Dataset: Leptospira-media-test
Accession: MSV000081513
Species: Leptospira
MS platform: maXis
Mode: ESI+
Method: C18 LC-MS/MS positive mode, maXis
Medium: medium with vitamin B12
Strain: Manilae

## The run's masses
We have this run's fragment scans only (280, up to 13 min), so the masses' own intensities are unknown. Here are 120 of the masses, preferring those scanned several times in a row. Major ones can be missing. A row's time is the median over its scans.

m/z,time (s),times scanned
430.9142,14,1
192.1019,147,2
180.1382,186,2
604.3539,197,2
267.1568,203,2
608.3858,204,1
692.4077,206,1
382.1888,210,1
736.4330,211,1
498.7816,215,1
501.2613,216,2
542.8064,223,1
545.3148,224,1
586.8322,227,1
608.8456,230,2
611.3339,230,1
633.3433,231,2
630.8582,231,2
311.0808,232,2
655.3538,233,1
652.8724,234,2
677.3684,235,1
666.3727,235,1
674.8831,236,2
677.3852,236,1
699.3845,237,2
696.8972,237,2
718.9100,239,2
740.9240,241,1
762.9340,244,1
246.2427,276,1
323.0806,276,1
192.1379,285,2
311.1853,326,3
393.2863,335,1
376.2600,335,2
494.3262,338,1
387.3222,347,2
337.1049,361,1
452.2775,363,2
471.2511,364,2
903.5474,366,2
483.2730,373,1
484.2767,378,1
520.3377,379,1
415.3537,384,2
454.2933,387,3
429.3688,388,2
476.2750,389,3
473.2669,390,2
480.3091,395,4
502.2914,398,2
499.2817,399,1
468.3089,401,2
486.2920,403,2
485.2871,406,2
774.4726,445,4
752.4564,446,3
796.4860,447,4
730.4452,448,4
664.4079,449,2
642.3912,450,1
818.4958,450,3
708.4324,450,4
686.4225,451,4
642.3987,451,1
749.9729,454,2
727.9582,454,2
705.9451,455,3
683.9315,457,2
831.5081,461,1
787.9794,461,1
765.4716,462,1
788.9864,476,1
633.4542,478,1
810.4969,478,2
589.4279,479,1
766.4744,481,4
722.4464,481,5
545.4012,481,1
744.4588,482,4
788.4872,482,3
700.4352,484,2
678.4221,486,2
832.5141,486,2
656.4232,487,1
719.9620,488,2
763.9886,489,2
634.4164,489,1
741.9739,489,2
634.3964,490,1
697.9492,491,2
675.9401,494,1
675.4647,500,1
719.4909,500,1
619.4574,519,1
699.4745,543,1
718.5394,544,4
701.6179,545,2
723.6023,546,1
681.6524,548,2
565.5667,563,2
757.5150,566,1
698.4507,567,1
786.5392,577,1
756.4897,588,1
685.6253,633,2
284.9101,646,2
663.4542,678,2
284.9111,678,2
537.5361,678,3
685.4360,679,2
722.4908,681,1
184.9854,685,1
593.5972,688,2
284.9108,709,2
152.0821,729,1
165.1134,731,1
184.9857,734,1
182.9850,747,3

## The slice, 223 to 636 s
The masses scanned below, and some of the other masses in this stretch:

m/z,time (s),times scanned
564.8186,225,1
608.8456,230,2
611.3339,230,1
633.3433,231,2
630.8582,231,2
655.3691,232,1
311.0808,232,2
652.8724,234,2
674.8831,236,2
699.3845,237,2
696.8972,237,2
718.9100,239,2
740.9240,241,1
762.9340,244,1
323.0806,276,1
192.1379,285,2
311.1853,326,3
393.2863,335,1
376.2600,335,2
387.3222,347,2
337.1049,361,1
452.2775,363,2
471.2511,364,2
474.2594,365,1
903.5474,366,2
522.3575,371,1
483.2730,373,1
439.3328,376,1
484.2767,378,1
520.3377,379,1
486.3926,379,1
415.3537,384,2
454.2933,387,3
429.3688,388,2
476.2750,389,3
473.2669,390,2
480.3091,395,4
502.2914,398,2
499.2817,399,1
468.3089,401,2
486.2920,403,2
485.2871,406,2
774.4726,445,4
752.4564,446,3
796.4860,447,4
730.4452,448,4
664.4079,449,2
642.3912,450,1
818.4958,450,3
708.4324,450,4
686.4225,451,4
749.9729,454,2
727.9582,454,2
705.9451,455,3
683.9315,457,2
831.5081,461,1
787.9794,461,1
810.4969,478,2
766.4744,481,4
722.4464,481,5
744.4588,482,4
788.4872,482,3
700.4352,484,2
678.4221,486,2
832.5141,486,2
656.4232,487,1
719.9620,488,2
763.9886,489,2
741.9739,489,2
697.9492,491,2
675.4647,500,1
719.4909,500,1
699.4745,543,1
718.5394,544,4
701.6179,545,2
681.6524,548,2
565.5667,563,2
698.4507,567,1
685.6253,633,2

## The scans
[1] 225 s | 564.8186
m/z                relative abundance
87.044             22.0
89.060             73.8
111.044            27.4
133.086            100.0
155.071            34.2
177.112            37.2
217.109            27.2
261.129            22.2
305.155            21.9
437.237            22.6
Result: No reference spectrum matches. No formula scored well. Low-mass fragments fit 133.086 C6H13O3+, 111.044 C6H7O2+, 89.060 C4H9O2+, 87.044 C4H7O2+. Often a marker: 133.086 (polyethylene glycol unit), 89.060 (polyethylene glycol unit); isomers are possible.

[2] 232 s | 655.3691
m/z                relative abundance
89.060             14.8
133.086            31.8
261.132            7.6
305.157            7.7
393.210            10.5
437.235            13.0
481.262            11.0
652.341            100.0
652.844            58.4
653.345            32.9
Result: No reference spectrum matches. No formula scored well. Low-mass fragments fit 133.086 C6H13O3+, 89.060 C4H9O2+. Often a marker: 133.086 (polyethylene glycol unit); isomers are possible.

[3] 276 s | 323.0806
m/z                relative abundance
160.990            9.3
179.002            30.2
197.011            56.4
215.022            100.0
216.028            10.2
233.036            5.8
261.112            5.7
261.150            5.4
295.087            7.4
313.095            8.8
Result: Likely metal adduct ion.

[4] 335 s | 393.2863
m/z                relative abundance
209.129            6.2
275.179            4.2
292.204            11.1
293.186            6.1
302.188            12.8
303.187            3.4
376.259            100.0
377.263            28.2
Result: Tentatively CC(C)(C)C(=O)Nc1cc(NC(=O)C(C)(C)C)cc(NC(=O)C(C)(C)C)c1 (C21H33N3O3, [M+NH4]+). Class: Benzene and substituted derivatives.
Fragment ions:
376.259 C21H34N3O3+
302.188 C19H26O3+•
293.186 C16H25N2O3+
292.204 C18H28O3+•
209.129 C11H17N2O2+
Ranked candidates for C21H33N3O3 [M+NH4]+:
CC(C)(C)C(=O)Nc1cc(NC(=O)C(C)(C)C)cc(NC(=O)C(C)(C)C)c1 (0.67)
N-[3,5-bis(2-methylbutanoylamino)phenyl]-2-methylbutanamide, CCC(C)C(=O)Nc1cc(NC(=O)C(C)CC)cc(NC(=O)C(C)CC)c1 (0.05)
something else (0.28)

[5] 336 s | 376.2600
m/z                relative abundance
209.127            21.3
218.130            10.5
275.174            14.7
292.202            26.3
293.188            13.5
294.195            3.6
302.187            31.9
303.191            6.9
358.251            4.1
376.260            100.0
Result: Elutes with scan 4, and together they fit one molecule, C21H33N3O3, as [M+NH4]+ there and [M+H]+ here. Likely CC(C)(C)C(=O)Nc1cc(NC(=O)C(C)(C)C)cc(NC(=O)C(C)(C)C)c1 (C21H33N3O3, [M+H]+).
Fragment ions:
376.260 precursor
293.188 C19H23N3+•
292.202 C16H26N3O2+
218.130 C14H18O2+•
Ranked candidates for C21H33N3O3 [M+H]+:
CC(C)(C)C(=O)Nc1cc(NC(=O)C(C)(C)C)cc(NC(=O)C(C)(C)C)c1 (0.74)
something else (0.26)

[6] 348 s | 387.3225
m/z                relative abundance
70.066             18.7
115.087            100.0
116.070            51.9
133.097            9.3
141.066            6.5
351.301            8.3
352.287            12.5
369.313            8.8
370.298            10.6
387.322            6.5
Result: [M+H]+ of C21H42N2O4; a weak lead is 3-hydroxyhexadecanoyl ornithine, CCCCCCCCCCCCCC(O)CC(=O)NC(CCCN)C(=O)O or something close to it. Class: Carboxylic acids and derivatives.
Fragment ions:
387.322 precursor
351.301 C21H39N2O2+
141.066 C6H9N2O2+
133.097 C5H13N2O2+
116.070 C5H10NO2+
115.087 C5H11N2O+

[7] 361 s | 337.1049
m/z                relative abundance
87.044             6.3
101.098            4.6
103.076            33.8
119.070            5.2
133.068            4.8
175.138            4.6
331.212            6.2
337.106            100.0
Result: Tentatively Diethylene glycol dibenzoate, O=C(OCCOCCOC(=O)c1ccccc1)c1ccccc1 (C18H18O5, [M+Na]+).
Fragment ions:
337.106 precursor
119.070 C5H11O3+
103.076 C5H11O2+
87.044 C4H7O2+
Ranked candidates for C18H18O5 [M+Na]+:
Diethylene glycol dibenzoate, O=C(OCCOCCOC(=O)c1ccccc1)c1ccccc1 (0.63)
something else (0.37)

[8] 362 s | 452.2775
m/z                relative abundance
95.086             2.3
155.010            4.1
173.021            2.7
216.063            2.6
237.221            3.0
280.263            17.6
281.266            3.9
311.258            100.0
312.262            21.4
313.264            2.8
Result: LPE 16:1, C21H42NO7P, [M+H]+; lysophosphatidylethanolamine by its class-specific fragments. Double-bond position and branching are not determined.
Fragment ions:
311.258 C19H35O3+
280.263 C18H34NO+
155.010 C3H8O5P+

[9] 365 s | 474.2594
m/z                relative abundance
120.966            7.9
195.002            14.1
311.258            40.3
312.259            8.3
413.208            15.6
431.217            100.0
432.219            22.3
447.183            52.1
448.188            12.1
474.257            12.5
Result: Elutes with scan 8, and the two masses fit one molecule, C21H42NO7P, as [M+H]+ there and [M+Na]+ here. A weak lead: LPE 16:1, C21H42NO7P, [M+Na]+.
Fragment ions:
474.257 precursor
431.217 C19H37NaO7P+
311.258 C19H35O3+
195.002 C3H9NaO6P+

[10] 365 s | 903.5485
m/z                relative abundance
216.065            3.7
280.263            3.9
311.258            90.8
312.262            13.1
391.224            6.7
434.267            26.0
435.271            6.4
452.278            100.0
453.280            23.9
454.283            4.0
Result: Elutes with scan 8, and the two masses fit one molecule, C21H42NO7P, as [M+H]+ there and [2M+H]+ here. The ion is then C42H85N2O14P2+.
Fragment ions:
311.258 C19H35O3+

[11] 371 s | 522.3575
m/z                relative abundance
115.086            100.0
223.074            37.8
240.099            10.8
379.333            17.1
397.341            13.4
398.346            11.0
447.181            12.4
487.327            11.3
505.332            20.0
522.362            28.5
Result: C25H52N3O6S+; most likely C25H51N3O6S as [M+H]+. No structure assigned. Class: Carboxylic acids and derivatives.
Fragment ions:
522.362 precursor
505.332 C25H49N2O6S+
398.346 C24H48NOS+
397.341 C23H45N2O3+
379.333 C23H43N2O2+
240.099 C12H16O5+•
223.074 C7H15N2O4S+
115.086 C5H11N2O+
Ranked candidates for C25H51N3O6S [M+H]+:
CCCCCCC(O)CCCCCCCCCCC(=O)NC(CCCN)C(=O)NCCS(=O)(=O)O (in silico) (0.18)
something else (0.82)

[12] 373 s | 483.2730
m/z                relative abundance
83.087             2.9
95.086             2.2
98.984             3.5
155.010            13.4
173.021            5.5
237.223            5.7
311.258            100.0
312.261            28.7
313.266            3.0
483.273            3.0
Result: A weak lead: LPG 16:1, C22H43O9P, [M+H]+.
Fragment ions:
483.273 precursor
311.258 C19H35O3+
173.021 C3H10O6P+
155.010 C3H8O5P+

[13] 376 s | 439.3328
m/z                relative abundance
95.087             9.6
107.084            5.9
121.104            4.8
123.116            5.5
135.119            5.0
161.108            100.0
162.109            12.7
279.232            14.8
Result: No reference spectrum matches. Formula candidates: C28H43N2O2+ 0.19. Low-mass fragments fit 161.108 C10H13N2+.

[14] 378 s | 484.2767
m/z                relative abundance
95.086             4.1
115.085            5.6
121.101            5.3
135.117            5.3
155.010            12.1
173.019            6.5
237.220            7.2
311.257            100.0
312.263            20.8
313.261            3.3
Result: A weak lead: LPG 16:1, C22H43O9P, [M+H]+. What was isolated is the M+1 isotope of that ion.

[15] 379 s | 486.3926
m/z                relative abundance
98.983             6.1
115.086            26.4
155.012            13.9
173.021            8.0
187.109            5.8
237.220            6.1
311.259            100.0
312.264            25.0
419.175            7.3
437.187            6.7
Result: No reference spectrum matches. Formula candidates: C31H52NO3+ 0.32. Low-mass fragments fit 115.086 C5H11N2O+.

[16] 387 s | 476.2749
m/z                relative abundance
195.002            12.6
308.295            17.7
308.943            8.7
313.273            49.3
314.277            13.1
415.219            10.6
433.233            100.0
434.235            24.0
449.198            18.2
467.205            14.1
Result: A weak lead: LPE 16:0, C21H44NO7P, [M+Na]+.
Fragment ions:
433.233 C19H39NaO7P+
313.273 C19H37O3+
308.295 C20H38NO+

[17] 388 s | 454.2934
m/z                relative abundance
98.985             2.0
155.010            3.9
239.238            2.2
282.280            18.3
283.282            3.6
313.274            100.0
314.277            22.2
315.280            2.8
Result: Comes out with scan 16, and together they fit one molecule, C21H44NO7P, as [M+Na]+ there and [M+H]+ here. LPE 16:0, C21H44NO7P, [M+H]+; lysophosphatidylethanolamine by its class-specific fragments. The spectrum gives chain length, not branching or attachment site.
Fragment ions:
313.274 C19H37O3+
282.280 C18H36NO+

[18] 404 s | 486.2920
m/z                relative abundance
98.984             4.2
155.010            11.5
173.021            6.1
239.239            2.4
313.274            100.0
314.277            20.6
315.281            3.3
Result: Likely the lipid LPG 16:0 (C22H45O9P, [M+H]+). What was isolated is the M+1 isotope of that ion.

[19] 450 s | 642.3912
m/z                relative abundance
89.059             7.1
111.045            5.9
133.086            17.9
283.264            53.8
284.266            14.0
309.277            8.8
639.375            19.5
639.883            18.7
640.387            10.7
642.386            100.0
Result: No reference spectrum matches. No formula scored well. Low-mass fragments fit 133.086 C6H13O3+, 89.059 C4H9O2+. Often a marker: 133.086 (polyethylene glycol unit); isomers are possible.

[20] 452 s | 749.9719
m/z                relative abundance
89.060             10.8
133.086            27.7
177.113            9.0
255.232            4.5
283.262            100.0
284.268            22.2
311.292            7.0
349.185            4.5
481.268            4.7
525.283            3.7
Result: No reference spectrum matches. No formula scored well. Low-mass fragments fit 133.086 C6H13O3+, 89.060 C4H9O2+. Often a marker: 133.086 (polyethylene glycol unit); isomers are possible.

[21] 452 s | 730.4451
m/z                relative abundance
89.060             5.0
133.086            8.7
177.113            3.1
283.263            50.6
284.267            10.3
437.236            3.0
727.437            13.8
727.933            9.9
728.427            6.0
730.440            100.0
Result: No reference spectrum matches. Formula candidates: C41H65NO8P+ 0.22. Low-mass fragments fit 133.086 C6H13O3+, 89.060 C4H9O2+. Often a marker: 133.086 (polyethylene glycol unit); isomers are possible.

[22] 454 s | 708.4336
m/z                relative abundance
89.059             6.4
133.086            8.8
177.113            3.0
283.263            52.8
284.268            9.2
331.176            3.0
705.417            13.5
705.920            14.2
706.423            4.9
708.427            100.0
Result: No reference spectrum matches. No formula scored well. Low-mass fragments fit 133.086 C6H13O3+, 89.059 C4H9O2+. Often a marker: 133.086 (polyethylene glycol unit); isomers are possible.

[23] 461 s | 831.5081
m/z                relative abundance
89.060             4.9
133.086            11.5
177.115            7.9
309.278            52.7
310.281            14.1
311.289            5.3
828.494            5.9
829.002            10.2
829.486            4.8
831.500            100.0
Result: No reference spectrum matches. No formula scored well. Low-mass fragments fit 133.086 C6H13O3+, 89.060 C4H9O2+. Often a marker: 133.086 (polyethylene glycol unit); isomers are possible.

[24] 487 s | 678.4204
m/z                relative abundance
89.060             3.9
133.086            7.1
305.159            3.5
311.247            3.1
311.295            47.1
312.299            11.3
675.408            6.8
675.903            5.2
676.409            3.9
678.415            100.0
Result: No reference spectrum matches. No formula scored well. Low-mass fragments fit 133.086 C6H13O3+, 89.060 C4H9O2+. Often a marker: 133.086 (polyethylene glycol unit); isomers are possible.

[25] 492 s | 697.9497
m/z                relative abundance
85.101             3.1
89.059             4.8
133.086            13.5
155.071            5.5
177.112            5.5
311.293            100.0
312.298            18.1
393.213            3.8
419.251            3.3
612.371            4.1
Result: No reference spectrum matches. No formula scored well. Low-mass fragments fit 155.071 C8H11O3+, 133.086 C6H13O3+.

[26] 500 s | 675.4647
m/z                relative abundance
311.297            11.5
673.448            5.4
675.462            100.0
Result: Tentative composition C34H68NaO11+. This ion alone may not settle the call.

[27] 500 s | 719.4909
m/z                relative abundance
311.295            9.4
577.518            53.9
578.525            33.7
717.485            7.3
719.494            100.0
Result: [M+Na]+ of C36H72O12; a weak lead is CCCCCCCCCCCCCCCC(=O)OCCOCCOCCOCCOCCOCCOCCOCCOCCOCCO or something close to it. This ion alone may not settle the call.
Fragment ions:
719.494 precursor
311.295 C20H39O2+

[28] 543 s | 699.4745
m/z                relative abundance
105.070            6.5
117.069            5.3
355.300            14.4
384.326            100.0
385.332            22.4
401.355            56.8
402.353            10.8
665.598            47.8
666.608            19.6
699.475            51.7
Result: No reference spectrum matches. No formula scored well. Low-mass fragments fit 117.069 C9H9+, 105.070 C8H9+.

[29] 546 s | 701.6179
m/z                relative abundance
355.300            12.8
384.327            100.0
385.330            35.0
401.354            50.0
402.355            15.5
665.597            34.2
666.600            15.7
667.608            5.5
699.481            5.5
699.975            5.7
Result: Tentative composition C44H81N2O4+. Class: Fatty Acyls.
Fragment ions:
665.597 C44H77N2O2+
401.354 C26H45N2O+
384.327 C26H42NO+
355.300 C25H39O+
Ranked candidates for C44H80N2O4 [M+H]+:
CCCCCCC(O)CCCCCCCCCCC(=O)NCc1cccc(CNC(=O)CCCCCCCCCCC(O)CCCCCC)c1 (0.28)
CCCCCCC(O)CCCCCCCCCCC(=O)NCc1ccc(CNC(=O)CCCCCCCCCCC(O)CCCCCC)cc1 (0.17)
CCCCCCCC(O)CCCCCCCCCC(=O)NCc1cccc(CNC(=O)CCCCCCCCCC(O)CCCCCCC)c1 (0.03)
something else (0.52)

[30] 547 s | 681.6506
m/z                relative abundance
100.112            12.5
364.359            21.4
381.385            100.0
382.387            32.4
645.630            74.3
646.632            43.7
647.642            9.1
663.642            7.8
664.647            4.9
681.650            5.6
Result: [M+H]+ of C42H84N2O4; a weak lead is CCCCCCC(O)CCCCCCCCCCC(=O)NCCCCCCNC(=O)CCCCCCCCCCC(O)CCCCCC or something close to it. Class: Fatty Acyls.
Fragment ions:
681.650 precursor
645.630 C42H81N2O2+
381.385 C24H49N2O+
364.359 C24H46NO+
100.112 C6H14N+

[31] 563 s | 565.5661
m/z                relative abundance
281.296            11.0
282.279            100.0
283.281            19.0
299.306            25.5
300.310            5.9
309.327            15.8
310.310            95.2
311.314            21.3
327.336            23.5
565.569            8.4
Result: [M+H]+ of C36H72N2O2; probably N-[2-(hexadecanoylamino)ethyl]octadecanamide, CCCCCCCCCCCCCCCCCC(=O)NCCNC(=O)CCCCCCCCCCCCCCC or a near isomer. Class: Fatty Acyls.
Fragment ions:
565.569 precursor
327.336 C20H43N2O+
310.310 C20H40NO+
309.327 C20H41N2+
299.306 C18H39N2O+
282.279 C18H36NO+
281.296 C18H37N2+

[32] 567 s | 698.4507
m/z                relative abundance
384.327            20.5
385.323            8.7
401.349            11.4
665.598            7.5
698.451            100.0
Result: Likely siloxane background ion. A better scan would help confirm this.

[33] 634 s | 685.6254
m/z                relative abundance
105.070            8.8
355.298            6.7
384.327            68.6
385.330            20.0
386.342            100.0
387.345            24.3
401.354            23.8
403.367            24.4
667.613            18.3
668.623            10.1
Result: Tentative composition C44H81N2O3+.
Fragment ions:
668.623 C44H80N2O2+•
667.613 C44H79N2O2+
403.367 C26H47N2O+
386.342 C26H44NO+
384.327 C26H42NO+
355.298 C25H39O+
105.070 C8H9+
Ranked candidates for C44H80N2O3 [M+H]+:
CCCCCCCCCCCCCCCCCC(=O)NCc1cccc(CNC(=O)CCCCCCCCCCC(O)CCCCCC)c1 (0.26)
something else (0.74)

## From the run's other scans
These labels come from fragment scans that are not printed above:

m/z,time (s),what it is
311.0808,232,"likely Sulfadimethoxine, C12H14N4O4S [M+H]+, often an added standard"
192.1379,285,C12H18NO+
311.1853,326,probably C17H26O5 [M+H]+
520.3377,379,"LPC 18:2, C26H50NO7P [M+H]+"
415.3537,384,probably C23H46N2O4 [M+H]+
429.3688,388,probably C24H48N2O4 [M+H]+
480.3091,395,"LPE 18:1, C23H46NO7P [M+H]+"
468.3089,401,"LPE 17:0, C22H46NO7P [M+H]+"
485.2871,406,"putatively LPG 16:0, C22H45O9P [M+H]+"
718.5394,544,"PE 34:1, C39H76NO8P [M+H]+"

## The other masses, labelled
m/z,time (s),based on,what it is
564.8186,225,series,"likely a PEG-type polymer or detergent, in a series 44.026 Da apart in neutral mass"
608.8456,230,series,"likely a PEG-type polymer or detergent, in a series 44.026 Da apart in neutral mass"
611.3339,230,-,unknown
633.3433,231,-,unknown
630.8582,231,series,"likely a PEG-type polymer or detergent, in a series 44.026 Da apart in neutral mass"
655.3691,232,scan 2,unknown
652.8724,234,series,"likely a PEG-type polymer or detergent, in a series 44.026 Da apart in neutral mass"
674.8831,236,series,"likely a PEG-type polymer or detergent, in a series 44.026 Da apart in neutral mass"
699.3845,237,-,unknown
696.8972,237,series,"likely a PEG-type polymer or detergent, in a series 44.026 Da apart in neutral mass"
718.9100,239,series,"likely a PEG-type polymer or detergent, in a series 44.026 Da apart in neutral mass"
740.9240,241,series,"likely a PEG-type polymer or detergent, in a series 44.026 Da apart in neutral mass"
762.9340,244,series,"likely a PEG-type polymer or detergent, in a series 44.026 Da apart in neutral mass"
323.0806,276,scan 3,probably a metal adduct ion
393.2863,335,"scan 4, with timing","probably [M+NH4]+ of the molecule that gives 376.2600 (C21H33N3O3), usually a lab contaminant"
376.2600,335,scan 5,"likely CC(C)(C)C(=O)Nc1cc(NC(=O)C(C)(C)C)cc(NC(=O)C(C)(C)C)c1, C21H33N3O3 [M+H]+, usually a lab contaminant"
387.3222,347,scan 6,"tentatively 3-hydroxyhexadecanoyl ornithine or an isomer, C21H42N2O4 [M+H]+"
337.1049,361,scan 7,"tentatively Diethylene glycol dibenzoate, C18H18O5 [M+Na]+, usually a lab contaminant"
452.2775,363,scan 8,"LPE 16:1, C21H42NO7P [M+H]+"
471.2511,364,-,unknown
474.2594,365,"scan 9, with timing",probably [M+Na]+ of the molecule that gives 452.2775 (LPE 16:1)
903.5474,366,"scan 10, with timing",probably [2M+H]+ of the molecule that gives 452.2775 (LPE 16:1)
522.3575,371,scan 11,probably C25H51N3O6S [M+H]+
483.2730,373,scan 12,"tentatively LPG 16:1, C22H43O9P [M+H]+"
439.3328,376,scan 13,unknown
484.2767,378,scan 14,perhaps an isotope peak of C22H44O9P+
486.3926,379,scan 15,unknown
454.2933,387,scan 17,"LPE 16:0, C21H44NO7P [M+H]+"
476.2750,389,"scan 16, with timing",probably [M+Na]+ of the molecule that gives 454.2933 (LPE 16:0)
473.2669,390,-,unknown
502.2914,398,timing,probably [M+Na]+ of the molecule that gives 480.3091 (LPE 18:1)
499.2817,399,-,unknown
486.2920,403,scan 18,perhaps an isotope peak of C22H46O9P+
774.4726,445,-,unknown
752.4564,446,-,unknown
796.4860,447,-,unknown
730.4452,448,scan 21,unknown
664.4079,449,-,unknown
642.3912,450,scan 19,unknown
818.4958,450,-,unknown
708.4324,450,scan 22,unknown
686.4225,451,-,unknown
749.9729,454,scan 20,unknown
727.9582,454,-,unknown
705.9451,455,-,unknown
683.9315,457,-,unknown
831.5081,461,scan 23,unknown
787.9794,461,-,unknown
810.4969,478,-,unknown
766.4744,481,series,"likely a PEG-type polymer or detergent, in a series 44.026 Da apart in neutral mass"
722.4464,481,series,"likely a PEG-type polymer or detergent, in a series 44.026 Da apart in neutral mass"
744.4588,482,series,"likely a PEG-type polymer or detergent, in a series 44.026 Da apart in neutral mass"
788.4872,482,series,"likely a PEG-type polymer or detergent, in a series 44.026 Da apart in neutral mass"
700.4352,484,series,"likely a PEG-type polymer or detergent, in a series 44.026 Da apart in neutral mass"
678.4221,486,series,"likely a PEG-type polymer or detergent, in a series 44.026 Da apart in neutral mass"
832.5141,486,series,"likely a PEG-type polymer or detergent, in a series 44.026 Da apart in neutral mass"
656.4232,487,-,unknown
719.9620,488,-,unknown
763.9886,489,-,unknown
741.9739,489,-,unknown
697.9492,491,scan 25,unknown
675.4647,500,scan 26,tentatively C34H68NaO11+
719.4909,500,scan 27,"tentatively CCCCCCCCCCCCCCCC(=O)OCCOCCOCCOCCOCCOCCOCCOCCOCCOCCO or an isomer, C36H72O12 [M+Na]+, usually a lab contaminant"
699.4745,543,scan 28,unknown
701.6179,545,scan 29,tentatively C44H81N2O4+
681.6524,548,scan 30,"tentatively CCCCCCC(O)CCCCCCCCCCC(=O)NCCCCCCNC(=O)CCCCCCCCCCC(O)CCCCCC or an isomer, C42H84N2O4 [M+H]+, usually a lab contaminant"
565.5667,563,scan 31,"likely N-[2-(hexadecanoylamino)ethyl]octadecanamide or an isomer, C36H72N2O2 [M+H]+, usually a lab contaminant"
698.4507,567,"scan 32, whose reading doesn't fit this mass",unknown
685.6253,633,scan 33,tentatively C44H81N2O3+

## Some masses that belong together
- At 335 s, 2 masses probably come from one molecule, likely CC(C)(C)C(=O)Nc1cc(NC(=O)C(C)(C)C)cc(NC(=O)C(C)(C)C)c1 (C21H33N3O3), usually a lab contaminant: 376.2600 [M+H]+ and 393.2863 [M+NH4]+.
- At 363 s, 3 masses probably come from one molecule, LPE 16:1 (C21H42NO7P): 452.2775 [M+H]+, 474.2594 [M+Na]+ and 903.5474 [2M+H]+.
- At 387 s, 2 masses probably come from one molecule, LPE 16:0 (C21H44NO7P): 454.2933 [M+H]+ and 476.2750 [M+Na]+.
- At 395 s, 2 masses probably come from one molecule, LPE 18:1 (C23H46NO7P): 480.3091 [M+H]+ and 502.2914 [M+Na]+.